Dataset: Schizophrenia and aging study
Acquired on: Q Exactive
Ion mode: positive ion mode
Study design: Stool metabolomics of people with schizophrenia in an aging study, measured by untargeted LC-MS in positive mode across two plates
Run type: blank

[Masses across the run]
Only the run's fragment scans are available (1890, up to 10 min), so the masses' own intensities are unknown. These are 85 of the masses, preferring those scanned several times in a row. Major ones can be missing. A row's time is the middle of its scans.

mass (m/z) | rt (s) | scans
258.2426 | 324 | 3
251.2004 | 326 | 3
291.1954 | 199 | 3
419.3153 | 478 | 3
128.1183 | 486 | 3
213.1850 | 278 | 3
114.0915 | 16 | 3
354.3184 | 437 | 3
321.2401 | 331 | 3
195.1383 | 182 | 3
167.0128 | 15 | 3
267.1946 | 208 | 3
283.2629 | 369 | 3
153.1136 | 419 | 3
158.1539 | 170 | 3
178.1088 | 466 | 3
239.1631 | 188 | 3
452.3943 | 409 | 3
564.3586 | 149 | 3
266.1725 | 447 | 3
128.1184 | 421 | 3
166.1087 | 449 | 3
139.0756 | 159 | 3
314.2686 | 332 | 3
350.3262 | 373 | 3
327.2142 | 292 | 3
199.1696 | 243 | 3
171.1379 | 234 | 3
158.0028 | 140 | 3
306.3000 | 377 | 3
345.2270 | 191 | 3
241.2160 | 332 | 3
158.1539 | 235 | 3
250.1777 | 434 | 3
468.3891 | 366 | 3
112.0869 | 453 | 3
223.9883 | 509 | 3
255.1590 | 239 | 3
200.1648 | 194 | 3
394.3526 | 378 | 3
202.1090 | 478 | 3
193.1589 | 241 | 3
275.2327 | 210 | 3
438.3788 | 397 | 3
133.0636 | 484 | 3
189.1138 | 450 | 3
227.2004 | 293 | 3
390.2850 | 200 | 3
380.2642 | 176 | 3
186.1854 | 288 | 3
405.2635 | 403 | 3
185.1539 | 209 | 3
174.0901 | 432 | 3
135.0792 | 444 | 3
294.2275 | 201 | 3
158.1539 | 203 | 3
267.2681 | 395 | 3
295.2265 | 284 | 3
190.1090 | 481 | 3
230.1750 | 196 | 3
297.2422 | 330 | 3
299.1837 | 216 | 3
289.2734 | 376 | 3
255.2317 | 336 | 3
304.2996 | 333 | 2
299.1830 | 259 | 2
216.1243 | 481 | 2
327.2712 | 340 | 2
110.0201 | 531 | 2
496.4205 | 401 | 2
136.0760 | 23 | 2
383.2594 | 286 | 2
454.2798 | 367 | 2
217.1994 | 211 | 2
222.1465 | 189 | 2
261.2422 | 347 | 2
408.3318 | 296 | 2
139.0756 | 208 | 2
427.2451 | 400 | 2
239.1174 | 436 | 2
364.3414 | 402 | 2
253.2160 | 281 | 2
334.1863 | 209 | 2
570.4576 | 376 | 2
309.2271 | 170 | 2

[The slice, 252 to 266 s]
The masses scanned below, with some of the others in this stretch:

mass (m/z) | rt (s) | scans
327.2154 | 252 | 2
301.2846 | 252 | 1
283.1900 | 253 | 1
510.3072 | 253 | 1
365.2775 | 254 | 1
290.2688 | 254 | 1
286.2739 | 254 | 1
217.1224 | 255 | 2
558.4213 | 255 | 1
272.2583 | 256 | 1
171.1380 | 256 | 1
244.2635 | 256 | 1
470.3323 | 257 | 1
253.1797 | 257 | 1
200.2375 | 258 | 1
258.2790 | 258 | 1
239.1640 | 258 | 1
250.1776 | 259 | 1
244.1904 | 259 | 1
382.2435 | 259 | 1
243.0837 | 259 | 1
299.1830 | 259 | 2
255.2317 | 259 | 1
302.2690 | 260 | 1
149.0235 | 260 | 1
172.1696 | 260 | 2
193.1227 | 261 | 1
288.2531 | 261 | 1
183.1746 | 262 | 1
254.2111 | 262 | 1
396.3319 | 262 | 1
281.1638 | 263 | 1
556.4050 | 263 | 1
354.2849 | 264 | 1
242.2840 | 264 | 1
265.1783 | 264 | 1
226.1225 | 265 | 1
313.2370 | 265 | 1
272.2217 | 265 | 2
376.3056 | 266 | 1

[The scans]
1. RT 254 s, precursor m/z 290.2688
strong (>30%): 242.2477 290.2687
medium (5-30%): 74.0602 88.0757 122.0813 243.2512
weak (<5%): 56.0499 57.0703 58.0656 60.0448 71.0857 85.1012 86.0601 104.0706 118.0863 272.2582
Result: C16H36NO3+; most likely C16H35NO3 as [M+H]+. No structure assigned. Estimated probability 0.90. Class: Organonitrogen compounds.
Candidates for C16H35NO3 [M+H]+, with the chance of each: 0.49 N,N-bis(2-hydroxyethyl)dodecan-1-amine oxide, CCCCCCCCCCCC[N+]([O-])(CCO)CCO; 0.51 something else
Assigned peaks: 290.2687: C16H36NO3+ precursor; 272.2582: C16H34NO2+ (H2O lost); 242.2477: C15H32NO+ (CH4O2 lost); 122.0813: C4H12NO3+ (C12H24 lost); 118.0863: C5H12NO2+ (C11H24O lost); 88.0757: C4H10NO+; 86.0601: C4H8NO+; 74.0602: C3H8NO+; 71.0857: C5H11+; 58.0656: C3H8N+; 57.0703: C4H9+; 56.0499: C3H6N+

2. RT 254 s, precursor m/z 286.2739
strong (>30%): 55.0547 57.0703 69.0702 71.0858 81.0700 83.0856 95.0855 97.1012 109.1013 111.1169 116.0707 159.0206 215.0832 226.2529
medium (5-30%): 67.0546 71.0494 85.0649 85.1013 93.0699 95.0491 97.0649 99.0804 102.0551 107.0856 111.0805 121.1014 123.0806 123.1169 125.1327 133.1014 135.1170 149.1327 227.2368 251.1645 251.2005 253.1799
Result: Composition C17H36NO2+; not identified further. Estimated probability 1.00.
Assigned peaks: 227.2368: C15H31O+ (C2H5NO lost); 226.2529: C15H32N+ (C2H4O2 lost); 149.1327: C11H17+; 135.1170: C10H15+; 133.1014: C10H13+; 125.1327: C9H17+ (C8H19NO2 lost); 111.1169: C8H15+ (C9H21NO2 lost); 111.0805: C7H11O+; 109.1013: C8H13+; 107.0856: C8H11+; 99.0804: C6H11O+ (C11H25NO lost); 97.1012: C7H13+ (C10H23NO2 lost); 97.0649: C6H9O+; 95.0855: C7H11+; 95.0491: C6H7O+; 93.0699: C7H9+; 85.1013: C6H13+; 85.0649: C5H9O+; 83.0856: C6H11+; 81.0700: C6H9+; 71.0858: C5H11+; 71.0494: C4H7O+; 69.0702: C5H9+; 67.0546: C5H7+; 57.0703: C4H9+; 55.0547: C4H7+

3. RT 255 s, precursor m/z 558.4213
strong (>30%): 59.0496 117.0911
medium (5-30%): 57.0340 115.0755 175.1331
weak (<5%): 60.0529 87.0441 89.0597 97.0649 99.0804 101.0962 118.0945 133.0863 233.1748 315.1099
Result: Best structure, with high confidence: PPG (9), CC(O)COC(C)COC(C)COC(C)COC(C)COC(C)COC(C)COC(C)COC(C)CO (C27H56O10, [M+NH4]+). Estimated probability 0.97. Class: Organooxygen compounds.
Candidates for C27H56O10 [M+NH4]+, with the chance of each: 0.97 PPG (9), CC(O)COC(C)COC(C)COC(C)COC(C)COC(C)COC(C)COC(C)COC(C)CO; 0.03 something else
Assigned peaks: 233.1748: C12H25O4+; 175.1331: C9H19O3+; 117.0911: C6H13O2+; 115.0755: C6H11O2+; 59.0496: C3H7O+; 57.0340: C3H5O+

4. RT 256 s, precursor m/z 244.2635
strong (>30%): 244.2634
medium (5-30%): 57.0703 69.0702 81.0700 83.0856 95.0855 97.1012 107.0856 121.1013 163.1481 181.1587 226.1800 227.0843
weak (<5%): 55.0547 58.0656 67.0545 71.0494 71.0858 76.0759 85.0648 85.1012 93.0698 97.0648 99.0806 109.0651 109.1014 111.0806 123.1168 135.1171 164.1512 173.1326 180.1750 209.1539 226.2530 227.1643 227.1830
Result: Tentative composition C15H34NO+. A better scan would help confirm this.

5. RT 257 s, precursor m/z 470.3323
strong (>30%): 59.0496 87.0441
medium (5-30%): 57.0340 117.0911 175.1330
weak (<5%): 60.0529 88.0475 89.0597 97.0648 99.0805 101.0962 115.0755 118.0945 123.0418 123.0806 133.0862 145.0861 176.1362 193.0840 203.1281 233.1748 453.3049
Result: Tentative composition C22H48NO9+. Estimated probability 0.72.
Assigned peaks: 175.1330: C9H19O3+; 117.0911: C6H13O2+; 115.0755: C6H11O2+; 87.0441: C4H7O2+; 59.0496: C3H7O+; 57.0340: C3H5O+

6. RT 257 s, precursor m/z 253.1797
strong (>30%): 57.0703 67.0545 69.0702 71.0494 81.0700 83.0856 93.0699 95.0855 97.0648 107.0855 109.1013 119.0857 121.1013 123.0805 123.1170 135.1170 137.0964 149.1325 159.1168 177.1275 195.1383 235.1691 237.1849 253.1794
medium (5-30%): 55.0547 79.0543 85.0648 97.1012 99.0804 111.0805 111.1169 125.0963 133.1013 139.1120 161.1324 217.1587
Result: Composition C15H25O3+; not identified further. Estimated probability 1.00.
Assigned peaks: 253.1794: C15H25O3+ precursor; 235.1691: C15H23O2+ (H2O lost); 217.1587: C15H21O+ (2 H2O lost); 195.1383: C12H19O2+ (C3H6O lost); 177.1275: C12H17O+ (C3H8O2 lost); 161.1324: C12H17+ (C3H8O3 lost); 159.1168: C12H15+; 149.1325: C11H17+ (C4H8O3 lost); 139.1120: C9H15O+ (C6H10O2 lost); 137.0964: C9H13O+ (C6H12O2 lost); 135.1170: C10H15+ (C5H10O3 lost); 133.1013: C10H13+ (C5H12O3 lost); 125.0963: C8H13O+ (C7H12O2 lost); 119.0857: C9H11+ (C6H14O3 lost); 111.1169: C8H15+ (C7H10O3 lost); 111.0805: C7H11O+ (C8H14O2 lost); 109.1013: C8H13+ (C7H12O3 lost); 107.0855: C8H11+ (C7H14O3 lost); 99.0804: C6H11O+ (C9H14O2 lost); 97.1012: C7H13+ (C8H12O3 lost); 97.0648: C6H9O+ (C9H16O2 lost); 95.0855: C7H11+ (C8H14O3 lost); 93.0699: C7H9+ (C8H16O3 lost); 85.0648: C5H9O+ (C10H16O2 lost); 83.0856: C6H11+ (C9H14O3 lost); 81.0700: C6H9+ (C9H16O3 lost); 79.0543: C6H7+ (C9H18O3 lost); 71.0494: C4H7O+ (C11H18O2 lost); 69.0702: C5H9+ (C10H16O3 lost); 67.0545: C5H7+ (C10H18O3 lost); 57.0703: C4H9+ (C11H16O3 lost); 55.0547: C4H7+ (C11H18O3 lost)

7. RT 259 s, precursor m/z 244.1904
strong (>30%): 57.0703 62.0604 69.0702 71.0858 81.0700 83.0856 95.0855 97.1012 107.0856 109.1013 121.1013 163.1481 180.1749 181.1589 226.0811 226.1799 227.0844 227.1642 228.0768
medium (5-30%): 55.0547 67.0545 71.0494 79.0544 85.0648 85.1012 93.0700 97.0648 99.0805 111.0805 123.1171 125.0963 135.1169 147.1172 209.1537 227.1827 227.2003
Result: Composition C13H26NO3+; not identified further. Estimated probability 0.97.
Assigned peaks: 227.1642: C13H23O3+ (NH3 lost); 226.1799: C13H24NO2+ (H2O lost); 209.1537: C13H21O2+ (H2O + NH3 lost); 181.1589: C12H21O+ (CH5NO2 lost); 180.1749: C12H22N+ (CH2O2 + H2O lost); 163.1481: C12H19+; 147.1172: C11H15+; 135.1169: C10H15+; 125.0963: C8H13O+ (C5H13NO2 lost); 111.0805: C7H11O+ (C6H15NO2 lost); 109.1013: C8H13+ (C5H13NO3 lost); 107.0856: C8H11+; 99.0805: C6H11O+ (C7H15NO2 lost); 97.1012: C7H13+ (C6H13NO3 lost); 97.0648: C6H9O+ (C7H17NO2 lost); 95.0855: C7H11+ (C6H15NO3 lost); 93.0700: C7H9+; 85.1012: C6H13+ (C7H13NO3 lost); 85.0648: C5H9O+ (C8H17NO2 lost); 83.0856: C6H11+ (C7H15NO3 lost); 81.0700: C6H9+ (C7H17NO3 lost); 79.0544: C6H7+; 71.0858: C5H11+ (C8H15NO3 lost); 71.0494: C4H7O+ (C9H19NO2 lost); 69.0702: C5H9+ (C8H17NO3 lost); 67.0545: C5H7+ (C8H19NO3 lost); 62.0604: C2H8NO+ (C11H18O2 lost); 57.0703: C4H9+ (C9H17NO3 lost); 55.0547: C4H7+ (C9H19NO3 lost)

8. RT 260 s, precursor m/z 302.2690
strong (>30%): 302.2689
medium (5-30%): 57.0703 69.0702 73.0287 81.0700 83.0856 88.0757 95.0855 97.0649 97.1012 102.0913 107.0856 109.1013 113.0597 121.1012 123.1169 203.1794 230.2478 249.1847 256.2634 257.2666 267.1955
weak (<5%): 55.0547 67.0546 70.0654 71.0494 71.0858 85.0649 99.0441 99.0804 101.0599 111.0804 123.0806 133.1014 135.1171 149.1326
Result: Tentative composition C17H36NO3+. Estimated probability 0.79.
Assigned peaks: 302.2689: C17H36NO3+ precursor; 256.2634: C16H34NO+ (CH2O2 lost); 230.2478: C14H32NO+ (C3H4O2 lost); 203.1794: C15H23+; 149.1326: C11H17+; 135.1171: C10H15+; 133.1014: C10H13+; 113.0597: C6H9O2+; 111.0804: C7H11O+; 109.1013: C8H13+; 107.0856: C8H11+; 102.0913: C5H12NO+; 101.0599: C5H9O2+; 99.0804: C6H11O+; 99.0441: C5H7O2+; 97.1012: C7H13+; 97.0649: C6H9O+; 95.0855: C7H11+; 88.0757: C4H10NO+; 85.0649: C5H9O+; 83.0856: C6H11+; 81.0700: C6H9+; 73.0287: C3H5O2+; 71.0858: C5H11+; 71.0494: C4H7O+; 70.0654: C4H8N+; 69.0702: C5H9+; 67.0546: C5H7+; 57.0703: C4H9+; 55.0547: C4H7+

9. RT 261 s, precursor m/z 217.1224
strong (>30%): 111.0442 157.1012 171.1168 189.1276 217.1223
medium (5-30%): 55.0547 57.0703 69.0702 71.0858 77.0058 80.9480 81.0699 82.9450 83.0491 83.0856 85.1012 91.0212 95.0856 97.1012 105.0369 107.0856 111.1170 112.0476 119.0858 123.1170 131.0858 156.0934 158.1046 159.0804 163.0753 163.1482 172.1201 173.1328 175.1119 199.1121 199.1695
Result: Composition C14H17O2+; not identified further. Estimated probability 0.99.
Assigned peaks: 217.1223: C14H17O2+ precursor; 199.1121: C14H15O+ (H2O lost); 189.1276: C13H17O+ (CO lost); 175.1119: C12H15O+ (C2H2O lost); 173.1328: C13H17+ (CO2 lost); 171.1168: C13H15+ (CH2O2 lost); 163.0753: C10H11O2+ (C4H6 lost); 159.0804: C11H11O+ (C3H6O lost); 157.1012: C12H13+ (C2H4O2 lost); 156.0934: C12H12+•; 131.0858: C10H11+ (C4H6O2 lost); 119.0858: C9H11+ (C5H6O2 lost); 111.0442: C6H7O2+ (C8H10 lost); 107.0856: C8H11+ (C6H6O2 lost); 97.1012: C7H13+ (C7H4O2 lost); 95.0856: C7H11+ (C7H6O2 lost); 85.1012: C6H13+ (C8H4O2 lost); 83.0856: C6H11+ (C8H6O2 lost); 83.0491: C5H7O+ (C9H10O lost); 81.0699: C6H9+ (C8H8O2 lost); 71.0858: C5H11+ (C9H6O2 lost); 69.0702: C5H9+ (C9H8O2 lost); 57.0703: C4H9+ (C10H8O2 lost); 55.0547: C4H7+ (C10H10O2 lost)

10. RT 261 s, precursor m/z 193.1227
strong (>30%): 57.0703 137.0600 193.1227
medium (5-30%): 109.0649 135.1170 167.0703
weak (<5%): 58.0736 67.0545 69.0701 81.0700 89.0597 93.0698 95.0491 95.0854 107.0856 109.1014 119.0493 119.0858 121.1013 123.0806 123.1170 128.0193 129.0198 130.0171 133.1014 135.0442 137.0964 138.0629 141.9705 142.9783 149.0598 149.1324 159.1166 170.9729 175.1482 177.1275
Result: C12H17O2+; most likely C12H16O2 as [M+H]+. No structure assigned. Estimated probability 0.83.
Assigned peaks: 193.1227: C12H17O2+ precursor; 149.1324: C11H17+ (CO2 lost); 149.0598: C9H9O2+ (C3H8 lost); 137.0964: C9H13O+ (C3H4O lost); 137.0600: C8H9O2+ (C4H8 lost); 135.1170: C10H15+ (C2H2O2 lost); 135.0442: C8H7O2+ (C4H10 lost); 133.1014: C10H13+ (C2H4O2 lost); 119.0858: C9H11+ (C3H6O2 lost); 109.1014: C8H13+ (C4H4O2 lost); 109.0649: C7H9O+ (C5H8O lost); 107.0856: C8H11+ (C4H6O2 lost); 95.0854: C7H11+ (C5H6O2 lost); 95.0491: C6H7O+ (C6H10O lost); 93.0698: C7H9+ (C5H8O2 lost); 81.0700: C6H9+ (C6H8O2 lost); 67.0545: C5H7+ (C7H10O2 lost); 57.0703: C4H9+ (C8H8O2 lost)

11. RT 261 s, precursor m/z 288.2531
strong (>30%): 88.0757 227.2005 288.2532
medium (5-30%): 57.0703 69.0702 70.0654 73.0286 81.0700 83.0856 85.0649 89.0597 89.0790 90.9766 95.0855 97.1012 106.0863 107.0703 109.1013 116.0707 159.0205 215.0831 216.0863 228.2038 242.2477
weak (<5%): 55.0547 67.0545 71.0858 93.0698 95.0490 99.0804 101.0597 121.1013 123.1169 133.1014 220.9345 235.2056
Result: [M+H]+ of C16H33NO3. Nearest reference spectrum Lauryl diethanolamide, CCCCCCCCCCCC(=O)N(CCO)CCO; the fit is partial, so an isomer is as likely. Chain isomers are possible.
Assigned peaks: 288.2532: C16H34NO3+ precursor; 227.2005: C14H27O2+ (C2H7NO lost); 109.1013: C8H13+; 106.0863: C4H12NO2+ (C12H22O lost); 97.1012: C7H13+ (C9H21NO3 lost); 95.0855: C7H11+; 88.0757: C4H10NO+; 83.0856: C6H11+; 81.0700: C6H9+; 73.0286: C3H5O2+; 71.0858: C5H11+; 70.0654: C4H8N+; 69.0702: C5H9+; 67.0545: C5H7+; 57.0703: C4H9+; 55.0547: C4H7+

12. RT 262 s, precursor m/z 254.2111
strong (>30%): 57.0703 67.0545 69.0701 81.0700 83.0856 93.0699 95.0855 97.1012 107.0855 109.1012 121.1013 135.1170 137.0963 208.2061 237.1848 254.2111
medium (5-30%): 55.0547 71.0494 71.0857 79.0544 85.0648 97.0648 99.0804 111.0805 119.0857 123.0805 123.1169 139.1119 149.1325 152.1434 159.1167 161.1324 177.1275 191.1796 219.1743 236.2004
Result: Composition C15H28NO2+; not identified further. Estimated probability 1.00.
Assigned peaks: 254.2111: C15H28NO2+ precursor; 237.1848: C15H25O2+ (NH3 lost); 236.2004: C15H26NO+ (H2O lost); 219.1743: C15H23O+ (H2O + NH3 lost); 208.2061: C14H26N+ (CH2O2 lost); 191.1796: C14H23+ (CH5NO2 lost); 177.1275: C12H17O+; 161.1324: C12H17+; 159.1167: C12H15+; 152.1434: C10H18N+ (C5H10O2 lost); 149.1325: C11H17+ (C4H11NO2 lost); 139.1119: C9H15O+ (C6H13NO lost); 137.0963: C9H13O+ (C6H15NO lost); 135.1170: C10H15+ (C5H13NO2 lost); 119.0857: C9H11+; 111.0805: C7H11O+ (C8H17NO lost); 109.1012: C8H13+ (C7H15NO2 lost); 107.0855: C8H11+ (C7H17NO2 lost); 99.0804: C6H11O+ (C9H17NO lost); 97.1012: C7H13+ (C8H15NO2 lost); 97.0648: C6H9O+ (C9H19NO lost); 95.0855: C7H11+ (C8H17NO2 lost); 93.0699: C7H9+ (C8H19NO2 lost); 85.0648: C5H9O+ (C10H19NO lost); 83.0856: C6H11+ (C9H17NO2 lost); 81.0700: C6H9+ (C9H19NO2 lost); 79.0544: C6H7+ (C9H21NO2 lost); 71.0857: C5H11+ (C10H17NO2 lost); 71.0494: C4H7O+ (C11H21NO lost); 69.0701: C5H9+ (C10H19NO2 lost); 67.0545: C5H7+ (C10H21NO2 lost); 57.0703: C4H9+ (C11H19NO2 lost); 55.0547: C4H7+ (C11H21NO2 lost)

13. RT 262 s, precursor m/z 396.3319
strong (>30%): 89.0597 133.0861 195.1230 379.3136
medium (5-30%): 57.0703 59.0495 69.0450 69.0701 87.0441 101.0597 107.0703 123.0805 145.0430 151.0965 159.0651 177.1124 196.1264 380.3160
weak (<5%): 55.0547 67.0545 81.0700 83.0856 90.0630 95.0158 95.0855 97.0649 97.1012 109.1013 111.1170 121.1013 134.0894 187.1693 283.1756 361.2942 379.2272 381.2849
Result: C20H46NO6+; most likely C20H42O6 as [M+NH4]+. No structure assigned. Estimated probability 0.88.
Candidates for C20H42O6 [M+NH4]+, with the chance of each: 0.11 OCCCCCCCCCCCCOCCOCCOCCOCCO; 0.03 CCCCCCCCCCCC(O)OCCOCCOCCOCCO (in silico); 0.86 something else
Assigned peaks: 195.1230: C8H19O5+; 177.1124: C8H17O4+; 159.0651: C7H11O4+; 151.0965: C6H15O4+; 133.0861: C6H13O3+; 111.1170: C8H15+; 107.0703: C4H11O3+; 101.0597: C5H9O2+; 97.1012: C7H13+; 89.0597: C4H9O2+; 87.0441: C4H7O2+; 69.0701: C5H9+; 59.0495: C3H7O+; 57.0703: C4H9+

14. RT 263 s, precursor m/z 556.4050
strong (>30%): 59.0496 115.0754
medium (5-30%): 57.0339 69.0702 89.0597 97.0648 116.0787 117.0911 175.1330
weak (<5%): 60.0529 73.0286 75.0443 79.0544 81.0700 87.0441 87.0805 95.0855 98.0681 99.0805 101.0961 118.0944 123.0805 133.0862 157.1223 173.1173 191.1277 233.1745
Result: C27H58NO10+; most likely C27H54O10 as [M+NH4]+. No structure assigned. Estimated probability 0.94.
Candidates for C27H54O10 [M+NH4]+, with the chance of each: 0.11 CC(O)COC(C)COC(C)COC(C)COC(C)COC(C)COC(C)COC(C)COCC1CO1 (in silico); 0.03 CC(CO)OCC(C)OCC(C)OCC(C)OCC(C)OCC(C)OCC(C)OCC(C)OCC1CO1 (in silico); 0.86 something else
Assigned peaks: 175.1330: C9H19O3+; 133.0862: C6H13O3+; 117.0911: C6H13O2+; 115.0754: C6H11O2+; 97.0648: C6H9O+; 89.0597: C4H9O2+; 69.0702: C5H9+; 59.0496: C3H7O+; 57.0339: C3H5O+

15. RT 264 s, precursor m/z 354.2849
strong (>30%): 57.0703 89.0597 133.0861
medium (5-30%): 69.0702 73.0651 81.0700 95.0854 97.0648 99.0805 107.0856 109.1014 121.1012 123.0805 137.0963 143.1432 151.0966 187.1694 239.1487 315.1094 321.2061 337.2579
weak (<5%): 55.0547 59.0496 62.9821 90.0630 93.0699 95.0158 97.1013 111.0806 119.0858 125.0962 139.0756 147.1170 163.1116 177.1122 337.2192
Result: C17H40NO6+; most likely C17H36O6 as [M+NH4]+. No structure assigned. Estimated probability 0.98. Class: Organooxygen compounds.
Candidates for C17H36O6 [M+NH4]+, with the chance of each: 0.17 2-[2-[2-[2-(2-heptoxyethoxy)ethoxy]ethoxy]ethoxy]ethanol, CCCCCCCOCCOCCOCCOCCOCCO; 0.06 CCC(C)CCCOCCOCCOCCOCCOCCO; 0.05 CC(C)CCCCOCCOCCOCCOCCOCCO; 0.72 something else
Assigned peaks: 337.2579: C17H37O6+ (NH3 lost); 239.1487: C10H23O6+ (C7H17N lost); 187.1694: C11H23O2+; 177.1122: C8H17O4+; 163.1116: C11H15O+; 151.0966: C6H15O4+; 147.1170: C11H15+; 143.1432: C9H19O+; 139.0756: C8H11O2+; 137.0963: C9H13O+; 133.0861: C6H13O3+; 119.0858: C9H11+; 109.1014: C8H13+; 107.0856: C8H11+; 99.0805: C6H11O+; 97.1013: C7H13+; 97.0648: C6H9O+; 95.0854: C7H11+; 93.0699: C7H9+; 89.0597: C4H9O2+; 81.0700: C6H9+; 73.0651: C4H9O+; 69.0702: C5H9+; 57.0703: C4H9+; 55.0547: C4H7+

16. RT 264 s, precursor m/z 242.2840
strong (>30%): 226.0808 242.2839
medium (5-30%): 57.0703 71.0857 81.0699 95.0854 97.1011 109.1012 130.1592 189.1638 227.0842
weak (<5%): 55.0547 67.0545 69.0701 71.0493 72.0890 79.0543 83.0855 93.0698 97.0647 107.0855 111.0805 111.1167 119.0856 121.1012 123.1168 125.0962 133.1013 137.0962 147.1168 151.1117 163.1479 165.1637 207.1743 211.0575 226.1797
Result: Tentative composition C16H36N+.

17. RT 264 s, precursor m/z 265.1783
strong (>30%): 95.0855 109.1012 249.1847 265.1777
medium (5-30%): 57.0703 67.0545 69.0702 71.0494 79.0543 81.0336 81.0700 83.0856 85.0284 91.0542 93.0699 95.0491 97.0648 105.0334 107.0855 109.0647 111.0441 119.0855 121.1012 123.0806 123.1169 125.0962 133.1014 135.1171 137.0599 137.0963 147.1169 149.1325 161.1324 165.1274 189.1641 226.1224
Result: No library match. Formula: undetermined. By mass alone: 165.1274 C11H17O+, 161.1324 C12H17+, 149.1325 C11H17+, 147.1169 C11H15+, 137.0963 C9H13O+, 137.0599 C8H9O2+, 135.1171 C10H15+, 133.1014 C10H13+, 125.0962 C8H13O+, 119.0855 C9H11+, 111.0441 C6H7O2+, 109.1012 C8H13+, 109.0647 C7H9O+, 107.0855 C8H11+, 97.0648 C6H9O+, 95.0855 C7H11+, 95.0491 C6H7O+, 93.0699 C7H9+, 91.0542 C7H7+, 85.0284 C4H5O2+, 83.0856 C6H11+, 81.0700 C6H9+, 81.0336 C5H5O+, 79.0543 C6H7+, 71.0494 C4H7O+, 69.0702 C5H9+, 67.0545 C5H7+, 57.0703 C4H9+.

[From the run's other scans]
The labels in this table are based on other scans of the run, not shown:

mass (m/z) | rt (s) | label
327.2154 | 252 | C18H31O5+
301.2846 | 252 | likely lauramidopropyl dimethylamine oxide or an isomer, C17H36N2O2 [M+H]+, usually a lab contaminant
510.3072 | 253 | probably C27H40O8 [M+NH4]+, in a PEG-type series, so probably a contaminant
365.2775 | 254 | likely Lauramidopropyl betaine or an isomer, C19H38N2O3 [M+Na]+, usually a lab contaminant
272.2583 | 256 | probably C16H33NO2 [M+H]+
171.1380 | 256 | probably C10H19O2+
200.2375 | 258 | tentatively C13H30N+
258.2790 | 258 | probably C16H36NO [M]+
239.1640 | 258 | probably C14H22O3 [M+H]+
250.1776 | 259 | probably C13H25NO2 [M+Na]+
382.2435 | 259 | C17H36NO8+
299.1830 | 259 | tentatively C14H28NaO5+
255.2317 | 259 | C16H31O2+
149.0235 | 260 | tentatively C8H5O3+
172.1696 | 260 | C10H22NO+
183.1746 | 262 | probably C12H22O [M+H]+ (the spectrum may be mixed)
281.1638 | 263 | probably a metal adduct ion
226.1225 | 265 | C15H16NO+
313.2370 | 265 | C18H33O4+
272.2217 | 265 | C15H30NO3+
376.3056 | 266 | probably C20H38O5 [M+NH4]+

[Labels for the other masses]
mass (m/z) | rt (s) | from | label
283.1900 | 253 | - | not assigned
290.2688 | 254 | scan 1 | probably C16H35NO3 [M+H]+
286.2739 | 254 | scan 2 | C17H36NO2+
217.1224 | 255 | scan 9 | C14H17O2+
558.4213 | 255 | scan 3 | PPG (9), C27H56O10 [M+NH4]+, usually a lab contaminant
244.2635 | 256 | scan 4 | tentatively C15H34NO+
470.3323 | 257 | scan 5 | tentatively C22H48NO9+
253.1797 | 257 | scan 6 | C15H25O3+
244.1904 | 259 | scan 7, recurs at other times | C13H26NO3+ (perhaps background, or a peak's tail)
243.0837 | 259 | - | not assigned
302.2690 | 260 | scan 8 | tentatively C17H36NO3+
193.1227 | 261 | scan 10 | probably C12H16O2 [M+H]+
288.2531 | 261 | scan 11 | tentatively Lauryl diethanolamide or an isomer, C16H33NO3 [M+H]+, usually a lab contaminant
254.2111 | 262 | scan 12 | C15H28NO2+
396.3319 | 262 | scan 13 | probably C20H42O6 [M+NH4]+
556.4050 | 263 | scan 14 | probably C27H54O10 [M+NH4]+
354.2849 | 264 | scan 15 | probably C17H36O6 [M+NH4]+
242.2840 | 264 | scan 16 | tentatively C16H36N+
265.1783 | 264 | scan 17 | not assigned